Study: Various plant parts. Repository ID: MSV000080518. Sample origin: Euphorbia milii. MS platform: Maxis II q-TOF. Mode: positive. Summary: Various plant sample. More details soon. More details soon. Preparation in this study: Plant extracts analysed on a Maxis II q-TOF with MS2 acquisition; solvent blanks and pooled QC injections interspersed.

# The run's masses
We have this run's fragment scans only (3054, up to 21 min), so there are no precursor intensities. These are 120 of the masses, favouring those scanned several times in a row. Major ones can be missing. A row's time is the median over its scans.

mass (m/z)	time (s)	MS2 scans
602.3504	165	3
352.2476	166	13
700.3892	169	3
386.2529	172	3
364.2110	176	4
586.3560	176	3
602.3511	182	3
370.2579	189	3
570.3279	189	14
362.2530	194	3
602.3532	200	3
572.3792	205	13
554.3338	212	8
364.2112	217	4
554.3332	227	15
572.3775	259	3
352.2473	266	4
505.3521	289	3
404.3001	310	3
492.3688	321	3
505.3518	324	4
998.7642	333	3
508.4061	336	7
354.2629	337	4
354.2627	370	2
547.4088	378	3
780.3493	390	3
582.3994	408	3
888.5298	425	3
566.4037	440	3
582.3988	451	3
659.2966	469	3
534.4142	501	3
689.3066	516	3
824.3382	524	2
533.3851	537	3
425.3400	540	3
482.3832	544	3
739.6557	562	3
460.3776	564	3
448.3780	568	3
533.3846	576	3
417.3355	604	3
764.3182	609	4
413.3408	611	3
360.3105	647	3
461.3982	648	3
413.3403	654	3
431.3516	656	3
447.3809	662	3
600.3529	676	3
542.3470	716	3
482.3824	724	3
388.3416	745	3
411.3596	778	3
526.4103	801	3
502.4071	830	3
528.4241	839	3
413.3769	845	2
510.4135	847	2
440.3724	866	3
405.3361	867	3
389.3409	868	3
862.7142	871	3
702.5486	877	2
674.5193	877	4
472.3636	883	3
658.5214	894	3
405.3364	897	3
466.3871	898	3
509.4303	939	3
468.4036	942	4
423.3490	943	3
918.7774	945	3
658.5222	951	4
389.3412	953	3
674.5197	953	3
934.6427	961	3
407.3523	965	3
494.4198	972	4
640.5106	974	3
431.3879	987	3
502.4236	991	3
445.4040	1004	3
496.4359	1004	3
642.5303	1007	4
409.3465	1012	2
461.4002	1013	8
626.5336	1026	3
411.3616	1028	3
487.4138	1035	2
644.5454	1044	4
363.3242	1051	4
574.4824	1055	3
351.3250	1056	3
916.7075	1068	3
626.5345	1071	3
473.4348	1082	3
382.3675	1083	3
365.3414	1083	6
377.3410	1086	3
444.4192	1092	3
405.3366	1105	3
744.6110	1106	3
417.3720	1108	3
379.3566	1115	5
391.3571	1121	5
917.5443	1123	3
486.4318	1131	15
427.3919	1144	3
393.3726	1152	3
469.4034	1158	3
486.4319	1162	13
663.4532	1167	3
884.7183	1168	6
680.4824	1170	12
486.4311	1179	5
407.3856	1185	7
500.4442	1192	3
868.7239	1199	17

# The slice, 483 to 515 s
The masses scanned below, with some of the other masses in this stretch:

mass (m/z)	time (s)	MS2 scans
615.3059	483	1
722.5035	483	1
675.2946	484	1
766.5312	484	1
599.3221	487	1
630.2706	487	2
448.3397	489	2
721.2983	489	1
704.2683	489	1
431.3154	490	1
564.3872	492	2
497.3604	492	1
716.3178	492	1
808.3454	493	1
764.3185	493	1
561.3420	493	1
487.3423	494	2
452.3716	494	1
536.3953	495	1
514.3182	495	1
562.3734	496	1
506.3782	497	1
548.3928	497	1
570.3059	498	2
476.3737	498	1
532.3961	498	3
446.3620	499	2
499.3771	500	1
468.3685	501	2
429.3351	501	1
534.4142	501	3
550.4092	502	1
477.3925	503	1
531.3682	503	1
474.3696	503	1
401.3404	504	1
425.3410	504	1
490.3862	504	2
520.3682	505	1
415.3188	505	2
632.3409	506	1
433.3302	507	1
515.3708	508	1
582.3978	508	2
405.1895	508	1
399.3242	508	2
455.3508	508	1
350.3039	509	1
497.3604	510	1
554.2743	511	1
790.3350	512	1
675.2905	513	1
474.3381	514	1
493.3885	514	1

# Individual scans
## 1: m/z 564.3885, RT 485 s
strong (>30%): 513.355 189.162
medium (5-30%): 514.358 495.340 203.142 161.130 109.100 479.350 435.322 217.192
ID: Ranked ion formulas (unconfirmed): C32H54NO7+, score 0.70. Assuming C32H54NO7+: peaks explained: 435.322 C30H43O2+, 217.192 C16H25+, 203.142 C14H19O+, 189.162 C14H21+, 109.100 C8H13+.

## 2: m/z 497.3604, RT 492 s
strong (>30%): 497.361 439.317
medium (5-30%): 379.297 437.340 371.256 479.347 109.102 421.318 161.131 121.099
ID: The ion is C30H50NaO4+. This ion alone may not settle the call.
Annotated peaks: 497.361 C30H50NaO4+ (precursor) | 479.347 C30H48NaO3+ | 109.102 C8H13+

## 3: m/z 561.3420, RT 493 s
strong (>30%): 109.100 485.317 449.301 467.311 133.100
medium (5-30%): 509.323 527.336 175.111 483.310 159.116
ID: Best ion formula, uncertain: C32H49O8+.
Annotated peaks: 483.310 C30H43O5+ | 467.311 C30H43O4+ | 449.301 C30H41O3+ | 175.111 C12H15O+ | 159.116 C12H15+ | 109.100 C8H13+

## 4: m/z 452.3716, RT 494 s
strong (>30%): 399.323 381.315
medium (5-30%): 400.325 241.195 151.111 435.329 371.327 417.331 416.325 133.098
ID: Best ion formula, uncertain: C27H50NO4+.
Annotated peaks: 417.331 C27H45O3+ | 399.323 C27H43O2+ | 381.315 C27H41O+ | 371.327 C26H43O+ | 241.195 C18H25+ | 151.111 C10H15O+

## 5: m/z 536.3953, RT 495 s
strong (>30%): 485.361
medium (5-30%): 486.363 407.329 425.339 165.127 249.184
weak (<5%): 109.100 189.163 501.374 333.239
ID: Best ion formula, uncertain: C31H54NO6+. A better scan would help confirm this.

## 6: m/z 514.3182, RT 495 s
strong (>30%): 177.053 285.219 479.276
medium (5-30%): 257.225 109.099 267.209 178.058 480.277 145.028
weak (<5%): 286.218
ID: Best ion formula, uncertain: C30H44NO6+.
Annotated peaks: 479.276 C30H39O5+ | 286.218 C19H28NO+ | 285.219 C20H29O+ | 267.209 C20H27+ | 257.225 C19H29+ | 177.053 C10H9O3+ | 145.028 C9H5O2+ | 109.099 C8H13+

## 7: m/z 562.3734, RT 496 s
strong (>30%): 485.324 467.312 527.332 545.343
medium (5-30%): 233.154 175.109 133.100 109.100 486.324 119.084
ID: Likely formula C32H48O7 ([M+NH4]+, ion C32H52NO7+).
Annotated peaks: 545.343 C32H49O7+ | 527.332 C32H47O6+ | 485.324 C30H45O5+ | 467.312 C30H43O4+ | 233.154 C15H21O2+ | 175.109 C12H15O+ | 119.084 C9H11+ | 109.100 C8H13+

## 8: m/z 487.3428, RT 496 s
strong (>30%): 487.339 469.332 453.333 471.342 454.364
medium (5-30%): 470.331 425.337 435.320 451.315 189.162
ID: The ion is C30H47O5+.
Annotated peaks: 487.339 C30H47O5+ (precursor) | 469.332 C30H45O4+ | 451.315 C30H43O3+ | 425.337 C29H45O2+ | 189.162 C14H21+

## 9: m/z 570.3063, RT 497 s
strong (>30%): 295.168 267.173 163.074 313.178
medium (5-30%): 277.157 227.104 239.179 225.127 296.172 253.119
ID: Best ion formula, uncertain: C30H45NNaO8+. This ion alone may not settle the call.

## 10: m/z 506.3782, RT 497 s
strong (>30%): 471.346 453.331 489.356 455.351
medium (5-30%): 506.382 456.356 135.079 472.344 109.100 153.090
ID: The ion is C30H52NO5+. A better scan would help confirm this.
Annotated peaks: 506.382 C30H52NO5+ (precursor) | 489.356 C30H49O5+ | 472.344 C29H46NO4+ | 471.346 C30H47O4+ | 453.331 C30H45O3+ | 153.090 C9H13O2+ | 135.079 C9H11O+ | 109.100 C8H13+

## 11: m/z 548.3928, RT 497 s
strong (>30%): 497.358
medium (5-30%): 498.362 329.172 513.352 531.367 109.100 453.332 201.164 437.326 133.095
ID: Best ion formula, uncertain: C32H54NO6+. A better scan would help confirm this.

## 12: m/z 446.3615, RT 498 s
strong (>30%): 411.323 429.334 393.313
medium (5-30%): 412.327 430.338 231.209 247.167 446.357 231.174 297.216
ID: Likely formula C28H44O3 ([M+NH4]+, ion C28H48NO3+).
Annotated peaks: 446.357 C28H48NO3+ (precursor) | 429.334 C28H45O3+ | 411.323 C28H43O2+ | 393.313 C28H41O+ | 247.167 C16H23O2+ | 231.209 C17H27+ | 231.174 C16H23O+

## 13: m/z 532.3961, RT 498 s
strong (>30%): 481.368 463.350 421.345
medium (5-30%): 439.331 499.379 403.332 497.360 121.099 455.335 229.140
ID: Best ion formula, uncertain: C32H54NO5+. A better scan would help confirm this.

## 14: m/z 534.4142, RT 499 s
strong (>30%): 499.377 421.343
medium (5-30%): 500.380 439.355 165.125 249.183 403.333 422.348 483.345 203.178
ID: Likely formula C32H52O5 ([M+NH4]+, ion C32H56NO5+).
Annotated peaks: 499.377 C32H51O4+ | 439.355 C30H47O2+ | 421.343 C30H45O+ | 403.333 C30H43+ | 249.183 C16H25O2+ | 203.178 C15H23+ | 165.125 C11H17O+

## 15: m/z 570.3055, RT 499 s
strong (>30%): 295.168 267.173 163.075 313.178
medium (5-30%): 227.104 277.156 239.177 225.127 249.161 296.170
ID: Best ion formula, uncertain: C30H45NNaO8+. This ion alone may not settle the call.
Annotated peaks: 225.127 C16H17O+ | 163.075 C10H11O2+

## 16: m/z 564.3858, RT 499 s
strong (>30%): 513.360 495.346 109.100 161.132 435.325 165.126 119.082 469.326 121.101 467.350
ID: Unassigned.

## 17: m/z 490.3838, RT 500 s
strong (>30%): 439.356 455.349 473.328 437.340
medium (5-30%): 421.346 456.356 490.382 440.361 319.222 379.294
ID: Best ion formula, uncertain: C30H52NO4+. A better scan would help confirm this.

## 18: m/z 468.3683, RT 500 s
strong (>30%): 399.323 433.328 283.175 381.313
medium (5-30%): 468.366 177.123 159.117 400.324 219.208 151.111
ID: The ion is C27H50NO5+.
Annotated peaks: 468.366 C27H50NO5+ (precursor) | 433.328 C27H45O4+ | 219.208 C16H27+ | 159.117 C12H15+ | 151.111 C10H15O+

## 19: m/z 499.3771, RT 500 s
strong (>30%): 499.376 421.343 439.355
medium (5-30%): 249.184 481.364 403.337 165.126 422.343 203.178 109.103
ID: The ion is C32H51O4+.
Annotated peaks: 499.376 C32H51O4+ (precursor) | 481.364 C32H49O3+ | 439.355 C30H47O2+ | 421.343 C30H45O+ | 403.337 C30H43+ | 249.184 C16H25O2+ | 203.178 C15H23+ | 165.126 C11H17O+ | 109.103 C8H13+

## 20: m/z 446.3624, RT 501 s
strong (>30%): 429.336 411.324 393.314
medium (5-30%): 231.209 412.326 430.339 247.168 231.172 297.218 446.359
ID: The ion is C28H48NO3+.
Annotated peaks: 446.359 C28H48NO3+ (precursor) | 429.336 C28H45O3+ | 411.324 C28H43O2+ | 393.314 C28H41O+ | 247.168 C16H23O2+ | 231.209 C17H27+ | 231.172 C16H23O+

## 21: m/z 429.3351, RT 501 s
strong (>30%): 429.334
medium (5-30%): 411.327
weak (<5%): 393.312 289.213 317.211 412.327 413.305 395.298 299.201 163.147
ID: Likely formula C28H44O3 ([M+H]+, ion C28H45O3+).
Candidates for C28H44O3 [M+H]+, with the chance of each: 0.44 Ergosterol peroxide, CC(C)C(C)C=CC(C)C1CCC2C1(C)CCC1C23C=CC2(CC(O)CCC12C)OO3 | 0.56 something else
Annotated peaks: 429.334 C28H45O3+ (precursor) | 413.305 C27H41O3+ | 411.327 C28H43O2+ | 395.298 C27H39O2+ | 393.312 C28H41O+ | 317.211 C20H29O3+ | 299.201 C20H27O2+ | 289.213 C19H29O2+ | 163.147 C12H19+

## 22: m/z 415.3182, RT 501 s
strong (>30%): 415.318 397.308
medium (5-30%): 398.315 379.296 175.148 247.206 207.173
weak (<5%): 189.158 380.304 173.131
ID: Likely formula C27H42O3 ([M+H]+, ion C27H43O3+).
Annotated peaks: 415.318 C27H43O3+ (precursor) | 397.308 C27H41O2+ | 379.296 C27H39O+ | 247.206 C17H27O+ | 207.173 C14H23O+ | 175.148 C13H19+ | 173.131 C13H17+

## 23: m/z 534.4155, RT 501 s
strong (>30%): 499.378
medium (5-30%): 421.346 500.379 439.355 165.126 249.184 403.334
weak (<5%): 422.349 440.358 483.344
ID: Likely formula C32H52O5 ([M+NH4]+, ion C32H56NO5+).
Annotated peaks: 499.378 C32H51O4+ | 439.355 C30H47O2+ | 421.346 C30H45O+ | 403.334 C30H43+ | 249.184 C16H25O2+ | 165.126 C11H17O+

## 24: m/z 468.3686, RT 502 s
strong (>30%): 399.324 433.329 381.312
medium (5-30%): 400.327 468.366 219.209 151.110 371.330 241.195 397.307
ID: Likely formula C27H46O5 ([M+NH4]+, ion C27H50NO5+).

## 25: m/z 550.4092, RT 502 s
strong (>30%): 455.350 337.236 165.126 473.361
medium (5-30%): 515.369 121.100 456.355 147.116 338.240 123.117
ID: Likely formula C32H52O6 ([M+NH4]+, ion C32H56NO6+).
Annotated peaks: 515.369 C32H51O5+ | 473.361 C30H49O4+ | 455.350 C30H47O3+ | 337.236 C20H33O4+ | 165.126 C11H17O+ | 147.116 C11H15+ | 123.117 C9H15+

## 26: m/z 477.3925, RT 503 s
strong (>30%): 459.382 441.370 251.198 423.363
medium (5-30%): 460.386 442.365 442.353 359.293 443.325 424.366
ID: The ion is C30H53O4+.
Candidates for C30H52O4 [M+H]+, with the chance of each: 0.16 Panaxatriol, CC1(C)CCCC(C)(C2CCC3(C)C2C(O)CC2C4(C)CCC(O)C(C)(C)C4C(O)CC23C)O1 | 0.06 CC(C)(O)C1CCC(C)(C2CCC3(C)C2C(O)CC2C4(C)CCC(O)C(C)(C)C4CCC23C)O1 | 0.78 something else
Annotated peaks: 459.382 C30H51O3+ | 441.370 C30H49O2+ | 423.363 C30H47O+ | 359.293 C24H39O2+ | 251.198 C16H27O2+

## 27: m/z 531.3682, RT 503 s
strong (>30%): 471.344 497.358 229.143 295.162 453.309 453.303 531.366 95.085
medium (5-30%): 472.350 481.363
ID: Best ion formula, uncertain: C32H51O6+.
Annotated peaks: 531.366 C32H51O6+ (precursor) | 471.344 C30H47O4+ | 453.303 C29H41O4+ | 229.143 C12H21O4+ | 95.085 C7H11+

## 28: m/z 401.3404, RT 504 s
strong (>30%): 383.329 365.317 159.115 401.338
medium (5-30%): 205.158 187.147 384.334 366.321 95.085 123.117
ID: The ion is C27H45O2+.
Candidates for C27H44O2 [M+H]+, with the chance of each: 0.06 7-Dehydrocholesterol 5,6-oxide, CC(C)CCCC(C)C1CCC2C3=CC4OC45CC(O)CCC5(C)C3CCC21C | 0.06 CC(C)CCCC(C)C1CCC2C3=C(CCC21C)C1(C)CCC(O)CC1CC3=O | 0.04 CC(C)CCCC(C)C1CCC2C3=CCC4CC(O)CCC4(C)C34OC4CC21C | 0.04 25-Hydroxytachysterol 3, CC1=C(C=CC2=CCCC3(C)C2CCC3C(C)CCCC(C)(C)O)CC(O)CC1 | 0.03 CC(C)CCCC(C)C1CC2OC23C2=CCC4CC(O)CCC4(C)C2CCC13C | 0.77 something else
Annotated peaks: 401.338 C27H45O2+ (precursor) | 383.329 C27H43O+ | 365.317 C27H41+ | 205.158 C14H21O+ | 187.147 C14H19+ | 159.115 C12H15+ | 123.117 C9H15+ | 95.085 C7H11+

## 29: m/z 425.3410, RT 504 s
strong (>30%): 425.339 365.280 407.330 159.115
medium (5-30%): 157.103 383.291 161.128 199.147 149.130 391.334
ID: Best ion formula, uncertain: C29H45O2+.
Annotated peaks: 425.339 C29H45O2+ (precursor) | 407.330 C29H43O+ | 383.291 C26H39O2+ | 365.280 C26H37O+ | 199.147 C15H19+ | 159.115 C12H15+

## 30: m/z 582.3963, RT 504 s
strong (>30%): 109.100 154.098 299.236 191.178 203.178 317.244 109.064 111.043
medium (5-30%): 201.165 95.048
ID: Ranked ion formulas (unconfirmed): C32H56NO8+, score 0.16; C39H52NO3+, score 0.13.

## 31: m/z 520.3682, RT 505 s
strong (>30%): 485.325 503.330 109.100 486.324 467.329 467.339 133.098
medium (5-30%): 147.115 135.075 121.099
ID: Best ion formula, uncertain: C30H50NO6+. A better scan would help confirm this.
Annotated peaks: 503.330 C30H47O6+ | 486.324 C29H44NO5+ | 485.325 C30H45O5+ | 467.339 C27H47O6+ | 147.115 C11H15+ | 109.100 C8H13+

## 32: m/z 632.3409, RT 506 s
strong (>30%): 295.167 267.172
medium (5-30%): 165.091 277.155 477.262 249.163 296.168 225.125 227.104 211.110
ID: Ranked ion formulas (unconfirmed): C32H51NNaO10+, score 0.11.

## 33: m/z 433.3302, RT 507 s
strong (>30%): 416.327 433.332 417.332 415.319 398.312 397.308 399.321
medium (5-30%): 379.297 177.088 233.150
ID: Best ion formula, uncertain: C27H45O4+.
Annotated peaks: 433.332 C27H45O4+ (precursor) | 415.319 C27H43O3+ | 397.308 C27H41O2+ | 379.297 C27H39O+

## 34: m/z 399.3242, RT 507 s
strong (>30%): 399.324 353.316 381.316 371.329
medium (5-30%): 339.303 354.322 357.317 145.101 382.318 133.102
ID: Likely formula C27H42O2 ([M+H]+, ion C27H43O2+). A better scan would help confirm this.
Annotated peaks: 399.324 C27H43O2+ (precursor) | 381.316 C27H41O+ | 371.329 C26H43O+ | 357.317 C25H41O+ | 353.316 C26H41+ | 339.303 C25H39+ | 145.101 C11H13+

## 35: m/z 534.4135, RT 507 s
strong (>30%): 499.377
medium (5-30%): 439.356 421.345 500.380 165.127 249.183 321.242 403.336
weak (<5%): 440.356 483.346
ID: Likely formula C32H52O5 ([M+NH4]+, ion C32H56NO5+).
Annotated peaks: 499.377 C32H51O4+ | 439.356 C30H47O2+ | 421.345 C30H45O+ | 321.242 C20H33O3+ | 249.183 C16H25O2+ | 165.127 C11H17O+

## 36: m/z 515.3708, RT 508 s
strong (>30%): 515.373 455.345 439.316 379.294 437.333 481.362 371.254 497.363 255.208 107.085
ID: Neutral losses: H2O to 497.363. Ranked ion formulas (unconfirmed): C27H51N2O7+, score 0.33.

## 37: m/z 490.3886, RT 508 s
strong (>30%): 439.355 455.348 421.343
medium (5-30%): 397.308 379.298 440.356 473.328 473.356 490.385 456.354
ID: Likely formula C30H48O4 ([M+NH4]+, ion C30H52NO4+).

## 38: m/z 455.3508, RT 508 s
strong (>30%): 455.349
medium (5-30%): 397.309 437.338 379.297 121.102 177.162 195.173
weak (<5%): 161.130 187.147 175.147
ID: The ion is C30H47O3+.
Annotated peaks: 455.349 C30H47O3+ (precursor) | 437.338 C30H45O2+ | 397.309 C27H41O2+ | 379.297 C27H39O+ | 195.173 C13H23O+ | 187.147 C14H19+ | 177.162 C13H21+ | 175.147 C13H19+

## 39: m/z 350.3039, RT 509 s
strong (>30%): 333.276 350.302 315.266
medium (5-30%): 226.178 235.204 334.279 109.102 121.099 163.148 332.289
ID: The ion is C22H40NO2+.
Annotated peaks: 350.302 C22H40NO2+ (precursor) | 333.276 C22H37O2+ | 315.266 C22H35O+ | 235.204 C16H27O+ | 226.178 C13H24NO2+ | 163.148 C12H19+ | 109.102 C8H13+

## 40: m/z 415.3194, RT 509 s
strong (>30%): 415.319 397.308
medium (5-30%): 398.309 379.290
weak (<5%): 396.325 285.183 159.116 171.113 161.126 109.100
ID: The ion is C27H43O3+.
Annotated peaks: 415.319 C27H43O3+ (precursor) | 397.308 C27H41O2+ | 285.183 C19H25O2+ | 159.116 C12H15+ | 109.100 C8H13+

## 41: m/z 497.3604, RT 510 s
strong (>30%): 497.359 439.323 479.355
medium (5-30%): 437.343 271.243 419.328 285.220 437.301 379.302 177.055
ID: Best ion formula, uncertain: C32H49O4+.
Annotated peaks: 497.359 C32H49O4+ (precursor) | 479.355 C32H47O3+ | 439.323 C29H43O3+ | 437.343 C30H45O2+ | 437.301 C29H41O3+ | 419.328 C30H43O+ | 379.302 C27H39O+ | 285.220 C20H29O+ | 271.243 C20H31+ | 177.055 C10H9O3+

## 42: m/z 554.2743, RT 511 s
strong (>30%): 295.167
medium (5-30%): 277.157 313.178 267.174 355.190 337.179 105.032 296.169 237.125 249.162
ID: Likely formula C31H36O8 ([M+NH4]+, ion C31H40NO8+).
Annotated peaks: 355.190 C22H27O4+ | 337.179 C22H25O3+ | 313.178 C20H25O3+ | 295.167 C20H23O2+ | 277.157 C20H21O+ | 267.174 C19H23O+ | 249.162 C19H21+ | 237.125 C17H17O+ | 105.032 C7H5O+

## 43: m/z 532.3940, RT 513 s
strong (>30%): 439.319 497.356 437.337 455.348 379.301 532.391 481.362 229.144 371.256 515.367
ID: Neutral losses: NH3 to 515.367, H2O + NH3 to 497.356. Ranked ion formulas (unconfirmed): C31H54N3O2S+, score 0.10.

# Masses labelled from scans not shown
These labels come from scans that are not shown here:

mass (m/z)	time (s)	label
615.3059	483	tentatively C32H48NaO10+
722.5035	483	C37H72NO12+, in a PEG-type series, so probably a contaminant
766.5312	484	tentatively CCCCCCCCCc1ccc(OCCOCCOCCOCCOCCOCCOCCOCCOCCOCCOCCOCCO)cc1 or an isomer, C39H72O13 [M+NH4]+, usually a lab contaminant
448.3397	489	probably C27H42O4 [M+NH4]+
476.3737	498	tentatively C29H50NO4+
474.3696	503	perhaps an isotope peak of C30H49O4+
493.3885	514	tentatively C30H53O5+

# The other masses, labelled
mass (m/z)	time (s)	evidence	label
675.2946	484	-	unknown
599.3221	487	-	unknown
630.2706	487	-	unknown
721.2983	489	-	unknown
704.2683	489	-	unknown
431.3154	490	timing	probably [M+H]+ of the molecule that gives 448.3397 (C27H42O4)
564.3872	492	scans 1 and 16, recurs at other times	unknown (perhaps background, or a peak's tail)
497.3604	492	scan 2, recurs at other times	probably C30H50NaO4+ (perhaps background, or a peak's tail)
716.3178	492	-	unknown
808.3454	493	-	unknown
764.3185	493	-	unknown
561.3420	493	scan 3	tentatively C32H49O8+
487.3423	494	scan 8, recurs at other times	C30H47O5+ (perhaps background, or a peak's tail)
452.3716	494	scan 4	tentatively C27H50NO4+
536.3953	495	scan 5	tentatively C31H54NO6+
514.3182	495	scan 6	tentatively C30H44NO6+
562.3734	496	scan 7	probably C32H48O7 [M+NH4]+
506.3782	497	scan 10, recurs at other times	probably C30H52NO5+ (perhaps background, or a peak's tail)
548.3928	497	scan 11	tentatively C32H54NO6+
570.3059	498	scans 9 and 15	tentatively C30H45NNaO8+
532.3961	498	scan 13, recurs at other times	tentatively C32H54NO5+ (perhaps background, or a peak's tail)
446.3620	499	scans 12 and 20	probably C28H44O3 [M+NH4]+
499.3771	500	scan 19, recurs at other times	C32H51O4+ (perhaps background, or a peak's tail)
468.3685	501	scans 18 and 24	probably C27H46O5 [M+NH4]+
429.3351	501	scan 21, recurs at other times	probably C28H44O3 [M+H]+ (perhaps background, or a peak's tail)
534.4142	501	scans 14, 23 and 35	probably C32H52O5 [M+NH4]+
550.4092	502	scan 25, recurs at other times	probably C32H52O6 [M+NH4]+ (perhaps background, or a peak's tail)
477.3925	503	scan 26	C30H53O4+
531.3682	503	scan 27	tentatively C32H51O6+
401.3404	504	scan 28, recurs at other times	C27H45O2+ (perhaps background, or a peak's tail)
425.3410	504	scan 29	tentatively C29H45O2+
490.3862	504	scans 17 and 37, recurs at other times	probably C30H48O4 [M+NH4]+ (perhaps background, or a peak's tail)
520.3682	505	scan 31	tentatively C30H50NO6+
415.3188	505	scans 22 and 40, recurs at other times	probably C27H42O3 [M+H]+ (perhaps background, or a peak's tail)
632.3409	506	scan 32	unknown
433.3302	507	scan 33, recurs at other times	tentatively C27H45O4+ (perhaps background, or a peak's tail)
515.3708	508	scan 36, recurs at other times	unknown (perhaps background, or a peak's tail)
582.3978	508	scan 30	unknown
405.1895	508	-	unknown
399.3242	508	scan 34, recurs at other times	probably C27H42O2 [M+H]+ (perhaps background, or a peak's tail)
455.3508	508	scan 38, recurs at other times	C30H47O3+ (perhaps background, or a peak's tail)
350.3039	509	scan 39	C22H40NO2+
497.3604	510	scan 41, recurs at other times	tentatively C32H49O4+ (perhaps background, or a peak's tail)
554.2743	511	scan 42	probably C31H36O8 [M+NH4]+
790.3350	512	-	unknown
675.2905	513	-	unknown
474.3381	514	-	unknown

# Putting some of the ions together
- At 489 s, 2 masses probably come from one molecule, C27H42O4: 448.3397 [M+NH4]+ and 431.3154 [M+H]+.